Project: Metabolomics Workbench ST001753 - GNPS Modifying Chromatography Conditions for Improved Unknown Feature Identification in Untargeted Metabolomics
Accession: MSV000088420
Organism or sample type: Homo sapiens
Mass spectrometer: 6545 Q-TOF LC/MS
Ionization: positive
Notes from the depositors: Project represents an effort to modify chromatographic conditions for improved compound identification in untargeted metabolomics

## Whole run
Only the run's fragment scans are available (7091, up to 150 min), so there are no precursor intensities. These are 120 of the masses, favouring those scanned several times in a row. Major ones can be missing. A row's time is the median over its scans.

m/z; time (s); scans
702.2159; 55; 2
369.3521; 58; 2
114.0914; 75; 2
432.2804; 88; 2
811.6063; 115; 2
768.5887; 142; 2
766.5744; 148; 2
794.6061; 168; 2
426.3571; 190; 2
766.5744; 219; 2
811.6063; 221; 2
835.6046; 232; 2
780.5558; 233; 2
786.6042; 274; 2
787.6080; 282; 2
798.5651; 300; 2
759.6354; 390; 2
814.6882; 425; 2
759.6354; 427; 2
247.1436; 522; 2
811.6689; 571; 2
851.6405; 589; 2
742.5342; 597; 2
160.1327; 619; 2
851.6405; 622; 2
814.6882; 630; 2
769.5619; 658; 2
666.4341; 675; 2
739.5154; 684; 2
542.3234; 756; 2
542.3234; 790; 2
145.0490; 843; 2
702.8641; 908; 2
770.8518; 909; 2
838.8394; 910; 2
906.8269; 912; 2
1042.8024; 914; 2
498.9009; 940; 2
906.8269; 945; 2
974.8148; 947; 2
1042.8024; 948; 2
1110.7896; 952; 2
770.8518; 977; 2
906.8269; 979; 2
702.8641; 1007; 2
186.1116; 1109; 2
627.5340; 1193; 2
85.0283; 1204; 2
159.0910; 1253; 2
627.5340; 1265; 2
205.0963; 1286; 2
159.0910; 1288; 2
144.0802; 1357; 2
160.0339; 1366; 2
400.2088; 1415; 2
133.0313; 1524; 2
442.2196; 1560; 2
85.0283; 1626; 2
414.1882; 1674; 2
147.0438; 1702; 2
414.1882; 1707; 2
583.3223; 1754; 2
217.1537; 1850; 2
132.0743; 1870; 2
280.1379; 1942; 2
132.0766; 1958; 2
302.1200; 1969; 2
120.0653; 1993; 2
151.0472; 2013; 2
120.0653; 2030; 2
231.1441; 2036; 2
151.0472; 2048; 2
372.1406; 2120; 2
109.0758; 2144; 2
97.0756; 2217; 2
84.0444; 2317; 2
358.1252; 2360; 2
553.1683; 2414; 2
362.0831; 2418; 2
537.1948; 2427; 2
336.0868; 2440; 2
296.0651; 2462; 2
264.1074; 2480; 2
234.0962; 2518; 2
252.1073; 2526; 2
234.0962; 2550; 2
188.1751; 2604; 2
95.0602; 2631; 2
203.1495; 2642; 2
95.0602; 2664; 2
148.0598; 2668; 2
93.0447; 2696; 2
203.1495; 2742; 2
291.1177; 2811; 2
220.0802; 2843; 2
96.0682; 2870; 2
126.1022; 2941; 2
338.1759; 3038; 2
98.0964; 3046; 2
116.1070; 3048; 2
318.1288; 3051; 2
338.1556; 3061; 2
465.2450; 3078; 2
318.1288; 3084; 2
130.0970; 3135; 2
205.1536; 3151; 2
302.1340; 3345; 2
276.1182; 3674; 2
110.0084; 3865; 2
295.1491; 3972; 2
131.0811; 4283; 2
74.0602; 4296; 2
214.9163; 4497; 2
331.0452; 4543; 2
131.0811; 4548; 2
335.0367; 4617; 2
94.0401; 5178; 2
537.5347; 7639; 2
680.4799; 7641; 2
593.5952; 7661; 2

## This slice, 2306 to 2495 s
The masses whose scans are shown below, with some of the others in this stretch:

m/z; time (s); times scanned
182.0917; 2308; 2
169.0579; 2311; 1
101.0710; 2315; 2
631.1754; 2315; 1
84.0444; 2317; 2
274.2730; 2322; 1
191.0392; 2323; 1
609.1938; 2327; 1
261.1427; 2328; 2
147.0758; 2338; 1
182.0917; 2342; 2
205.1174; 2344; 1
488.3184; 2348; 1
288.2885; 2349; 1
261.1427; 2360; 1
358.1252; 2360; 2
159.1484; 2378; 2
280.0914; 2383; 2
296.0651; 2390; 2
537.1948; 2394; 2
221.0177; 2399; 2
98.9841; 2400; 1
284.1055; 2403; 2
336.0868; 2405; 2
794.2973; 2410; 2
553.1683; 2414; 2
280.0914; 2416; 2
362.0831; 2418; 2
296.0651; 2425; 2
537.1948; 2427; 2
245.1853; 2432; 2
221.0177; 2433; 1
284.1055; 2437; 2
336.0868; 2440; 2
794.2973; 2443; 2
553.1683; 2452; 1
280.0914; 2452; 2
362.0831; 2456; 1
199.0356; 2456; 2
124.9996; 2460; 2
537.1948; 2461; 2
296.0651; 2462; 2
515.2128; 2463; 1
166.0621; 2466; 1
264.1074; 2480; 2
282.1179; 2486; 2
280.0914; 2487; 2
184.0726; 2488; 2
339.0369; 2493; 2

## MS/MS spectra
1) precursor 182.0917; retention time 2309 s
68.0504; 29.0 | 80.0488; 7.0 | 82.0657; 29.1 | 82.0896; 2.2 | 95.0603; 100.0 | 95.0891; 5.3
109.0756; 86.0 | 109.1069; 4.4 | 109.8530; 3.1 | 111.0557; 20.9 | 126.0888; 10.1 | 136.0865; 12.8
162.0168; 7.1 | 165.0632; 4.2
Likely formula C8H11N3O2 ([M+H]+, ion C8H12N3O2+).
Candidates for C8H11N3O2 [M+H]+, with the chance of each: CC1NC(C(=O)O)Cc2[nH]cnc21 (19%) | CC1(C(=O)O)Cc2nc[nH]c2CN1 (10%) | CC1(C(=O)O)NCCc2[nH]cnc21 (4%) | Cn1cnc2c1CC(C(=O)O)NC2 (3%) | not listed (64%)
Annotated peaks: 68.0504: C4H6N+ (loss of C4H6N2O2) | 80.0488: C5H6N+ (loss of C3H6N2O2) | 82.0657: C5H8N+ (loss of C3H4N2O2) | 95.0603: C5H7N2+ (loss of C3H5NO2) | 109.0756: C6H9N2+ (loss of C2H3NO2) | 111.0557: C5H7N2O+ (loss of C3H5NO) | 136.0865: C7H10N3+ (loss of CH2O2)

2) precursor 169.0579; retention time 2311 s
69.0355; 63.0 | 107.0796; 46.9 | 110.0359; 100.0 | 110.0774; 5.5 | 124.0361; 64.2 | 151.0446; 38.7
The ion is C5H10N2NaO3+. This ion alone may not settle the call. Some main peaks are unassigned, so the spectrum may be mixed.

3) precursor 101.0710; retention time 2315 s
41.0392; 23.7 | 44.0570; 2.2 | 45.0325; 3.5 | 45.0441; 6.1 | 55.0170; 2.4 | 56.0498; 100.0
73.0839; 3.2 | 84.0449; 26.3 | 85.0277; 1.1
The ion is C4H9N2O+.
Annotated peaks: 41.0392: C3H5+ (loss of CH4N2O) | 56.0498: C3H6N+ (loss of CH3NO) | 84.0449: C4H6NO+ (loss of NH3)

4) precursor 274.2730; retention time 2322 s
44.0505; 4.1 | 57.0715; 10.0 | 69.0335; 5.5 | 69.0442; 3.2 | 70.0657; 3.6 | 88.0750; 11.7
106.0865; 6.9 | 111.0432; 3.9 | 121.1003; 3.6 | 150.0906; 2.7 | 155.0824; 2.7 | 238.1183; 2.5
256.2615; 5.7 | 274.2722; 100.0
Likely formula C16H35NO2 ([M+H]+, ion C16H36NO2+).
Candidates, with the chance of each: Lauryldiethanolamine, CCCCCCCCCCCCN(CCO)CCO as [M+H]+ (39%) | Palmitic acid, CCCCCCCCCCCCCCCC(=O)O as [M+NH4]+ (6%) | not listed (55%)
Annotated peaks: 44.0505: C2H6N+ | 69.0335: C4H5O+ | 70.0657: C4H8N+ | 88.0750: C4H10NO+ (loss of C12H26O) | 106.0865: C4H12NO2+ (loss of C12H24) | 121.1003: C9H13+ | 256.2615: C16H34NO+ (loss of H2O) | 274.2722: C16H36NO2+ precursor

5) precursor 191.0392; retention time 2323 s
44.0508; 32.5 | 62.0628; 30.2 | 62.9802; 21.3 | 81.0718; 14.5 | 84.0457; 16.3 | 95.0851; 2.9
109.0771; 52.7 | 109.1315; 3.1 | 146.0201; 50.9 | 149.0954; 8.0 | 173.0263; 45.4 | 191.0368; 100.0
No confident formula. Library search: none.

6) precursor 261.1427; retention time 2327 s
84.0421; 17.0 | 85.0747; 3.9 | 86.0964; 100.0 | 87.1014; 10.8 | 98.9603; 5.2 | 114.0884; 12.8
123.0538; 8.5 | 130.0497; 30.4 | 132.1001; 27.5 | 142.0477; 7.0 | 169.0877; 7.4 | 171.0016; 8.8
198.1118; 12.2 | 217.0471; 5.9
Losses from the precursor: C5H7NO3 to 132.1001. By mass alone: 130.0497 C5H8NO3+, 86.0964 C5H12N+. No confident formula. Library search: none.

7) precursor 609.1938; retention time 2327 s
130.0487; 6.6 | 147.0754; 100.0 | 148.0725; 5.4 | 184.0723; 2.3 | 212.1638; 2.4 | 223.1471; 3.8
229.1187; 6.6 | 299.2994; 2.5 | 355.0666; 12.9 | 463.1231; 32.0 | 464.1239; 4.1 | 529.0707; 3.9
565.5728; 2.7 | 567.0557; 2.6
By mass alone: 147.0754 C5H11N2O3+. Candidate ion formulas, none certain: C27H33N2O14+, score 0.08. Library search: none.

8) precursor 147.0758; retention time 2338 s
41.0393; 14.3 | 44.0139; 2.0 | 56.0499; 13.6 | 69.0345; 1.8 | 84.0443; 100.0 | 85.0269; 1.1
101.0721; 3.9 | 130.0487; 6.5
Level 2: Glutamine | C5H10N2O3 | [M+H]+ | NC(=O)CCC(N)C(=O)O.
Annotated peaks: 41.0393: C3H5+ (loss of C2H6N2O3) | 56.0499: C3H6N+ (loss of C2H5NO3) | 69.0345: C4H5O+ (loss of CH6N2O2) | 84.0443: C4H6NO+ (loss of CH5NO2) | 130.0487: C5H8NO3+ (loss of NH3)

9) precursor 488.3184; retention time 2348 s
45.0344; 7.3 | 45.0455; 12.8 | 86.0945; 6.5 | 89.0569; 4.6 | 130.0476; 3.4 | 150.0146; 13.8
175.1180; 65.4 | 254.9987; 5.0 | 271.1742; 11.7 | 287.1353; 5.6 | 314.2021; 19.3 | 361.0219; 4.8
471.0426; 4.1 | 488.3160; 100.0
Best ion formula, uncertain: C21H42N7O6+.
Annotated peaks: 45.0344: C2H5O+ | 175.1180: C6H15N4O2+ | 287.1353: C11H19N4O5+ | 314.2021: C10H28N5O6+ (loss of C11H14N2) | 488.3160: C21H42N7O6+ precursor

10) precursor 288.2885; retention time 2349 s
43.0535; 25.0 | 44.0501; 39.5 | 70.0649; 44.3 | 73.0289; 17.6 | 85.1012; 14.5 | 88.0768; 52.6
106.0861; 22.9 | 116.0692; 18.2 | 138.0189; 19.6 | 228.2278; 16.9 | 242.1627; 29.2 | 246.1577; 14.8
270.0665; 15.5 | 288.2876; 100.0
Likely formula C17H37NO2 ([M+H]+, ion C17H38NO2+).
Annotated peaks: 43.0535: C3H7+ | 44.0501: C2H6N+ | 70.0649: C4H8N+ | 73.0289: C3H5O2+ | 85.1012: C6H13+ | 88.0768: C4H10NO+ | 106.0861: C4H12NO2+ (loss of C13H26) | 288.2876: C17H38NO2+ precursor

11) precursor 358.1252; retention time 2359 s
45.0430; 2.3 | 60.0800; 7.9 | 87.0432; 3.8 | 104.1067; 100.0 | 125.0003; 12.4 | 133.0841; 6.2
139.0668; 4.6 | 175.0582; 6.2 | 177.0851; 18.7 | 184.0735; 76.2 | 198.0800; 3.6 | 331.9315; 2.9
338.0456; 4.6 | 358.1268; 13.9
A weak lead: LPC 4:1;O2, C12H24NO9P, [M+H]+.
Annotated peaks: 60.0800: C3H10N+ | 104.1067: C5H14NO+ | 125.0003: C2H6O4P+ | 184.0735: C5H15NO4P+ (loss of C7H10O5) | 358.1268: C12H25NO9P+ precursor

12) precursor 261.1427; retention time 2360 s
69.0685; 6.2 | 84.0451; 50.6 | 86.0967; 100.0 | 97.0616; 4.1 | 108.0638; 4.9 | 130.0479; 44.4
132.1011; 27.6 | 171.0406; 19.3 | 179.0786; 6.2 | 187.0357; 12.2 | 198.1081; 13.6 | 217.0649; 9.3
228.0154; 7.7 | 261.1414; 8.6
Losses from the precursor: C5H7NO3 to 132.1011. By mass alone: 86.0967 C5H12N+. No confident formula. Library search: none.

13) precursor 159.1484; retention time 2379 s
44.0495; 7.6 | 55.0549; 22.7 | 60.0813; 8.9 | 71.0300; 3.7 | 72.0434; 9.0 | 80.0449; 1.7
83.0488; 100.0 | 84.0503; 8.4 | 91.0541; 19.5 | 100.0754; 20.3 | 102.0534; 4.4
The ion is C8H19N2O+.
Candidates for C8H19N2O [M]+, with the chance of each: CC(CC(N)=O)C[N+](C)(C)C (in silico) (15%) | (5-amino-5-oxopentyl)-trimethylazanium, C[N+](C)(C)CCCCC(N)=O (9%) | (5-amino-5-oxopentan-2-yl)-trimethylazanium, CC(CCC(N)=O)[N+](C)(C)C (4%) | not listed (72%)
Annotated peaks: 44.0495: C2H6N+ (loss of C6H13NO) | 55.0549: C4H7+ (loss of C4H12N2O) | 60.0813: C3H10N+ (loss of C5H9NO) | 72.0434: C3H6NO+ (loss of C5H13N) | 83.0488: C5H7O+ | 100.0754: C5H10NO+ (loss of C3H9N)

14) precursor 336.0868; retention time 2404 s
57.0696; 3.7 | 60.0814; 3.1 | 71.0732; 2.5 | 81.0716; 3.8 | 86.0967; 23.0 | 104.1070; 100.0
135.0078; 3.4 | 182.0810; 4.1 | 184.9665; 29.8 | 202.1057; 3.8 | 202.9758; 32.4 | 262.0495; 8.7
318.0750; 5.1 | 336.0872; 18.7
By mass alone: 104.1070 C5H14NO+, 86.0967 C5H12N+. No confident formula. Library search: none.

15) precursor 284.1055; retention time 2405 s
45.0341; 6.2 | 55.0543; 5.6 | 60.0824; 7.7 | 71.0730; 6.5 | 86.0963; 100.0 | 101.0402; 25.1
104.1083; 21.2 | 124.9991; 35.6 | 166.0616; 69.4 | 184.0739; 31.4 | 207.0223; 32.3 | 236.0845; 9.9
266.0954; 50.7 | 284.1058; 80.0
Losses from the precursor: H2O to 266.0954. Candidate ion formulas, none certain: C12H18N3O3S+, score 0.74. Top candidate: [M+H]+ of C12H17N3O3S. If C12H18N3O3S+: peaks explained: 266.0954 C12H16N3O2S+, 236.0845 C11H14N3OS+, 207.0223 C9H7N2O2S+, 166.0616 C7H8N3O2+, 124.9991 C4HN2O3+, 86.0963 C5H12N+, 55.0543 C4H7+, 45.0341 C2H5O+. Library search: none.

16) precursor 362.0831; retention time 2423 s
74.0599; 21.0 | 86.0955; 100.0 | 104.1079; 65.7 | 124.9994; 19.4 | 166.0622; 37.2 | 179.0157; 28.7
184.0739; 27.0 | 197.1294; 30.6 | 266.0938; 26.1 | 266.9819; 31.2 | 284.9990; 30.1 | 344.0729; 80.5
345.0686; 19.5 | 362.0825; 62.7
Losses from the precursor: H2O to 344.0729. By mass alone: 104.1079 C5H14NO+, 86.0955 C5H12N+, 74.0599 C3H8NO+. Candidate ion formulas, none certain: C13H20N3O5S2+, score 0.11. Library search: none.

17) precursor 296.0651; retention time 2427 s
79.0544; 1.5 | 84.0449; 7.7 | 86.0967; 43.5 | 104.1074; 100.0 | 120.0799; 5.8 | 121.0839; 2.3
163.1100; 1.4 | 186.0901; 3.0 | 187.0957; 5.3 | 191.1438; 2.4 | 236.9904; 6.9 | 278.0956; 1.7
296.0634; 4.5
Tentatively Glycero-3-phosphocholine, C[N+](C)(C)CCOP(=O)([O-])OCC(O)CO (C8H20NO6P, [M+K]+).
Candidates for C8H20NO6P [M+K]+, with the chance of each: Glycero-3-phosphocholine, C[N+](C)(C)CCOP(=O)([O-])OCC(O)CO (66%) | not listed (34%)
Annotated peaks: 84.0449: C4H6NO+ | 86.0967: C5H12N+ | 104.1074: C5H14NO+ (loss of C3H6KO5P) | 120.0799: C8H10N+ | 296.0634: C8H20KNO6P+ precursor

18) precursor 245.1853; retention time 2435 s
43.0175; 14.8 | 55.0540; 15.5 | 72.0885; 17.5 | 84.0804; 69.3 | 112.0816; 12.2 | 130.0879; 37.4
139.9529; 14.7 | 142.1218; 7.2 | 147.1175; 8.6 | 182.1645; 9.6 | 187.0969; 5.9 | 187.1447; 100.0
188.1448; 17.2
Likely formula C12H24N2O3 ([M+H]+, ion C12H25N2O3+). Class: Carboxylic acids and derivatives.
Candidates for C12H24N2O3 [M+H]+, with the chance of each: CC(=O)CC(C)(C)NCCCCC(N)C(=O)O (in silico) (13%) | not listed (87%)
Annotated peaks: 43.0175: C2H3O+ | 55.0540: C4H7+ (loss of C8H18N2O3) | 84.0804: C5H10N+ (loss of C7H15NO3) | 142.1218: C8H16NO+ (loss of C4H9NO2) | 147.1175: C11H15+ | 187.1447: C9H19N2O2+ (loss of C3H6O)

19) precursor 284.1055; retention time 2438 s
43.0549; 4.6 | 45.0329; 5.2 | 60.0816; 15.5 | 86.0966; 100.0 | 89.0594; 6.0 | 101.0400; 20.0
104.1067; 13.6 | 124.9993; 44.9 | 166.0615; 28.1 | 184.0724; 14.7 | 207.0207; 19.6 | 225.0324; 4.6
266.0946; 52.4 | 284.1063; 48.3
Losses from the precursor: H2O to 266.0946. Candidate ion formulas, none certain: C13H19NO4P+, score 0.69. Top candidate: [M+H]+ of C13H18NO4P. If C13H19NO4P+: peaks explained: 266.0946 C13H17NO3P+, 225.0324 C10H10O4P+, 207.0207 C10H8O3P+, 184.0724 C5H15NO4P+, 166.0615 C5H13NO3P+, 124.9993 C2H6O4P+, 104.1067 C5H14NO+, 86.0966 C5H12N+, 60.0816 C3H10N+, 45.0329 C2H5O+, 43.0549 C3H7+. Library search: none.

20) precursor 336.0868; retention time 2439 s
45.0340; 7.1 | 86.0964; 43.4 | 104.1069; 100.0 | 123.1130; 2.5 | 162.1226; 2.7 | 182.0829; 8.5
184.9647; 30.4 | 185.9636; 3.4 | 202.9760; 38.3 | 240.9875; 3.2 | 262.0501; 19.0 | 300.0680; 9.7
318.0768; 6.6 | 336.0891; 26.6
By mass alone: 104.1069 C5H14NO+, 86.0964 C5H12N+, 45.0340 C2H5O+. No confident formula. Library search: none.

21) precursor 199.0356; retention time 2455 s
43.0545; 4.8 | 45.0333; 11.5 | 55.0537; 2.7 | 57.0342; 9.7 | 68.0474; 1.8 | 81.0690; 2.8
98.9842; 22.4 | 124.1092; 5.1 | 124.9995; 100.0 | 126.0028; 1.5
Best ion formula, uncertain: C5H12O6P+.
Annotated peaks: 43.0545: C3H7+ (loss of C2H5O6P) | 45.0333: C2H5O+ (loss of C3H7O5P) | 57.0342: C3H5O+ (loss of C2H7O5P) | 98.9842: H4O4P+ (loss of C5H8O2) | 124.9995: C2H6O4P+ (loss of C3H6O2)

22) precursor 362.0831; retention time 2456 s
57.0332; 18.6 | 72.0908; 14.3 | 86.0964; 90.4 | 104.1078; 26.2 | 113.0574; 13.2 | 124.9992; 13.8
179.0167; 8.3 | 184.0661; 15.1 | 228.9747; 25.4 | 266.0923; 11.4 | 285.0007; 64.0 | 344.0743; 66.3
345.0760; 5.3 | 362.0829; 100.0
Losses from the precursor: H2O to 344.0743. By mass alone: 104.1078 C5H14NO+, 86.0964 C5H12N+, 57.0332 C3H5O+. Candidate ion formulas, none certain: C13H20N3O5S2+, score 0.19. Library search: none.

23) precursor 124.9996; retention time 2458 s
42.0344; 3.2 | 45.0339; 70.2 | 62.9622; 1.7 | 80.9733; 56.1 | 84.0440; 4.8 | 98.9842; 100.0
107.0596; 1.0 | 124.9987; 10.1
Likely formula C2H5O4P ([M+H]+, ion C2H6O4P+).
Candidates, with the chance of each: O=P1(O)OCCO1 as [M+H]+ (22%) | 2-Hydroxyethyl phosphate, O=P(O)(O)OCCO as [M+H-H2O]+ (8%) | not listed (70%)
Annotated peaks: 45.0339: C2H5O+ (loss of HPO3) | 80.9733: H2O3P+ (loss of C2H4O) | 98.9842: H4O4P+ (loss of C2H2) | 124.9987: C2H6O4P+ precursor

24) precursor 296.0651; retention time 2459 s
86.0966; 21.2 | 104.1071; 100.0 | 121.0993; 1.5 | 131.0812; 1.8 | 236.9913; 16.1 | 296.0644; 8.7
Likely Glycero-3-phosphocholine, C[N+](C)(C)CCOP(=O)([O-])OCC(O)CO (C8H20NO6P, [M+K]+).
Candidates for C8H20NO6P [M+K]+, with the chance of each: Glycero-3-phosphocholine, C[N+](C)(C)CCOP(=O)([O-])OCC(O)CO (87%) | not listed (13%)
Annotated peaks: 86.0966: C5H12N+ | 104.1071: C5H14NO+ choline | 236.9913: C5H11KO6P+ (loss of C3H9N) | 296.0644: C8H20KNO6P+ precursor

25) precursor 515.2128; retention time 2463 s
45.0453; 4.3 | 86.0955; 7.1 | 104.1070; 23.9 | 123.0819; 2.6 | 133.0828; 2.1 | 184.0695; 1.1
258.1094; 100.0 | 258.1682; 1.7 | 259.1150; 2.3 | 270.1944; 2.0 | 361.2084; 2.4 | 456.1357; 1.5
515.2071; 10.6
Comes out with scan 24, and the two masses fit one molecule, C8H20NO6P, as [M+K]+ there and [2M+H]+ here. So this ion is probably C16H41N2O12P2+.
Annotated peaks: 86.0955: C5H12N+ | 104.1070: C5H14NO+ | 258.1094: C8H21NO6P+ | 515.2071: C16H41N2O12P2+ precursor

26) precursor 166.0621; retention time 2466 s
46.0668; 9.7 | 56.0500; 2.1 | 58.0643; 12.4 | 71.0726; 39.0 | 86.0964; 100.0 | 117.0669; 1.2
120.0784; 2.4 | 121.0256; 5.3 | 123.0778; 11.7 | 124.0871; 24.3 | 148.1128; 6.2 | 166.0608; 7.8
Losses from the precursor: HPO3 to 86.0964. By mass alone: 86.0964 C5H12N+, 58.0643 C3H8N+. Candidate ion formulas, none certain: C5H13NO3P+, score 0.38. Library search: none.

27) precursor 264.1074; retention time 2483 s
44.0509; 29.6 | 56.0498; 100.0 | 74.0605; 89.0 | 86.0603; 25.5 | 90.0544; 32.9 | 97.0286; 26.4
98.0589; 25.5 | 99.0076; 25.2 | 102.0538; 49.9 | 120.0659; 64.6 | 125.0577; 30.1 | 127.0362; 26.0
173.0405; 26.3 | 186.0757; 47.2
Best ion formula, uncertain: C10H18NO7+.
Annotated peaks: 56.0498: C3H6N+ | 74.0605: C3H8NO+ (loss of C7H10O6) | 86.0603: C4H8NO+ (loss of C6H10O6) | 90.0544: C3H8NO2+ (loss of C7H10O5) | 97.0286: C5H5O2+ (loss of C5H13NO5) | 98.0589: C5H8NO+ (loss of C5H10O6) | 99.0076: C4H3O3+ (loss of C6H15NO4) | 102.0538: C4H8NO2+ (loss of C6H10O5) | 120.0659: C4H10NO3+ (loss of C6H8O4) | 186.0757: C8H12NO4+ (loss of C2H6O3)

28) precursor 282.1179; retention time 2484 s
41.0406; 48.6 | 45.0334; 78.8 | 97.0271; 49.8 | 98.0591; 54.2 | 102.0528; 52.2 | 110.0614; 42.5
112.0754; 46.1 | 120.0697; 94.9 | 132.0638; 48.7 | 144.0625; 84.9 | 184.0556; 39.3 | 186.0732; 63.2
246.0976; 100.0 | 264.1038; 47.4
Best ion formula, uncertain: C10H20NO8+.

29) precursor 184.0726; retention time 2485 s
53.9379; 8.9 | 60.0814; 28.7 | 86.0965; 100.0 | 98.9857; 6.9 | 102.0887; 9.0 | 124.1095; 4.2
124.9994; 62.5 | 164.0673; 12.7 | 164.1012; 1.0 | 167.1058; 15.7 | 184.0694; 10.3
Best structure, with high confidence: Phosphocholine, C[N+](C)(C)CCOP(=O)([O-])O (C5H15NO4P, [M]+).
Candidates for C5H14NO4P [M]+, with the chance of each: Phosphocholine, C[N+](C)(C)CCOP(=O)([O-])O (94%) | not listed (6%)
Annotated peaks: 60.0814: C3H10N+ protonated trimethylamine | 86.0965: C5H12N+ (loss of H3PO4) | 124.9994: C2H6O4P+ (loss of C3H9N)

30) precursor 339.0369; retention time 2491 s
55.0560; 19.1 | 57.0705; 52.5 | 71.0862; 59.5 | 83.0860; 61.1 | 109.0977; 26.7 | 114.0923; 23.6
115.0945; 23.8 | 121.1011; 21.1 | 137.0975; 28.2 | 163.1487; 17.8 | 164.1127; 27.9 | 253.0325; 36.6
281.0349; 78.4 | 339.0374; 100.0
By mass alone: 121.1011 C9H13+, 114.0923 C6H12NO+, 83.0860 C6H11+, 71.0862 C5H11+, 57.0705 C4H9+. No confident formula. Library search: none.

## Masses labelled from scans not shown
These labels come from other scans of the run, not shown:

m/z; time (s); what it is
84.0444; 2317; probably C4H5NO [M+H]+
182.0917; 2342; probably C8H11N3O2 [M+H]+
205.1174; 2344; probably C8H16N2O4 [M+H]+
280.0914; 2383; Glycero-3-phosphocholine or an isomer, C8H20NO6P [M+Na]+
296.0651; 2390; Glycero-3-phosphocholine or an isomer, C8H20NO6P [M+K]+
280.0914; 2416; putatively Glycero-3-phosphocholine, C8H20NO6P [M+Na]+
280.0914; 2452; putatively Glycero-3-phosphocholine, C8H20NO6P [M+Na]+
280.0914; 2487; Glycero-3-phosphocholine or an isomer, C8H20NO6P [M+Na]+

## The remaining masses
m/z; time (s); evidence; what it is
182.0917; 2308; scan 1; probably C8H11N3O2 [M+H]+
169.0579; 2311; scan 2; probably C5H10N2NaO3+ (the spectrum may be mixed)
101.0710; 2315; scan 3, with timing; probably [M+NH4]+ of the molecule that gives 84.0444 (C4H5NO)
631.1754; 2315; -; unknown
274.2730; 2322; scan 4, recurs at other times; probably C16H35NO2 [M+H]+ (perhaps background, or a peak's tail)
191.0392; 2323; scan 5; unknown
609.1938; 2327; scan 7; unknown
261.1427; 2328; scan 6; unknown
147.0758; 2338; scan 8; putatively Glutamine, C5H10N2O3 [M+H]+
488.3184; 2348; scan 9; tentatively C21H42N7O6+
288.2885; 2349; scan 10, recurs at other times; probably C17H37NO2 [M+H]+ (perhaps background, or a peak's tail)
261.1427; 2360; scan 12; unknown
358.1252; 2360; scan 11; tentatively LPC 4:1;O2, C12H24NO9P [M+H]+
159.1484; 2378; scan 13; C8H19N2O+
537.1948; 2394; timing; probably [2M+Na]+ of the molecule that gives 296.0651 (Glycero-3-phosphocholine or an isomer)
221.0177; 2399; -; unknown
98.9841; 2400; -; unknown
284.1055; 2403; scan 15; unknown
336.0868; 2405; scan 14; unknown
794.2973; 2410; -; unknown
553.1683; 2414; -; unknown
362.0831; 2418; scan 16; unknown
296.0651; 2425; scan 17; tentatively Glycero-3-phosphocholine, C8H20NO6P [M+K]+
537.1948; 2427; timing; probably [2M+Na]+ of the molecule that gives 296.0651 (tentatively Glycero-3-phosphocholine)
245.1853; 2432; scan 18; probably C12H24N2O3 [M+H]+
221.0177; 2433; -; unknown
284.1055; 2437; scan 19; unknown
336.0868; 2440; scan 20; unknown
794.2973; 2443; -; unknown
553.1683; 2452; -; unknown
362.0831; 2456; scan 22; unknown
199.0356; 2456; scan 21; tentatively C5H12O6P+
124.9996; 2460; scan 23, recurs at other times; probably C2H5O4P [M+H]+ (perhaps background, or a peak's tail)
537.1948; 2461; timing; probably [2M+Na]+ of the molecule that gives 296.0651 (likely Glycero-3-phosphocholine)
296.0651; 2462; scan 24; likely Glycero-3-phosphocholine, C8H20NO6P [M+K]+
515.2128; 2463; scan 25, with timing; probably [2M+H]+ of the molecule that gives 296.0651 (likely Glycero-3-phosphocholine)
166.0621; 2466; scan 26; unknown
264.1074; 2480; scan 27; tentatively C10H18NO7+
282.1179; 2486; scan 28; tentatively C10H20NO8+
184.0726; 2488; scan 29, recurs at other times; Phosphocholine, C5H15NO4P [M]+ (perhaps background, or a peak's tail)
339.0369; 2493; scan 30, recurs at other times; unknown (perhaps background, or a peak's tail)

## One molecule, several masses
- At 2317 s, 2 masses probably come from one molecule, C4H5NO: 84.0444 [M+H]+ and 101.0710 [M+NH4]+.
- At 2390 s, 2 masses probably come from one molecule, Glycero-3-phosphocholine or an isomer (C8H20NO6P): 296.0651 [M+K]+ and 537.1948 [2M+Na]+.
- At 2425 s, 2 masses probably come from one molecule, tentatively Glycero-3-phosphocholine (C8H20NO6P): 296.0651 [M+K]+ and 537.1948 [2M+Na]+.
- At 2462 s, 3 masses probably come from one molecule, likely Glycero-3-phosphocholine (C8H20NO6P): 296.0651 [M+K]+, 515.2128 [2M+H]+ and 537.1948 [2M+Na]+.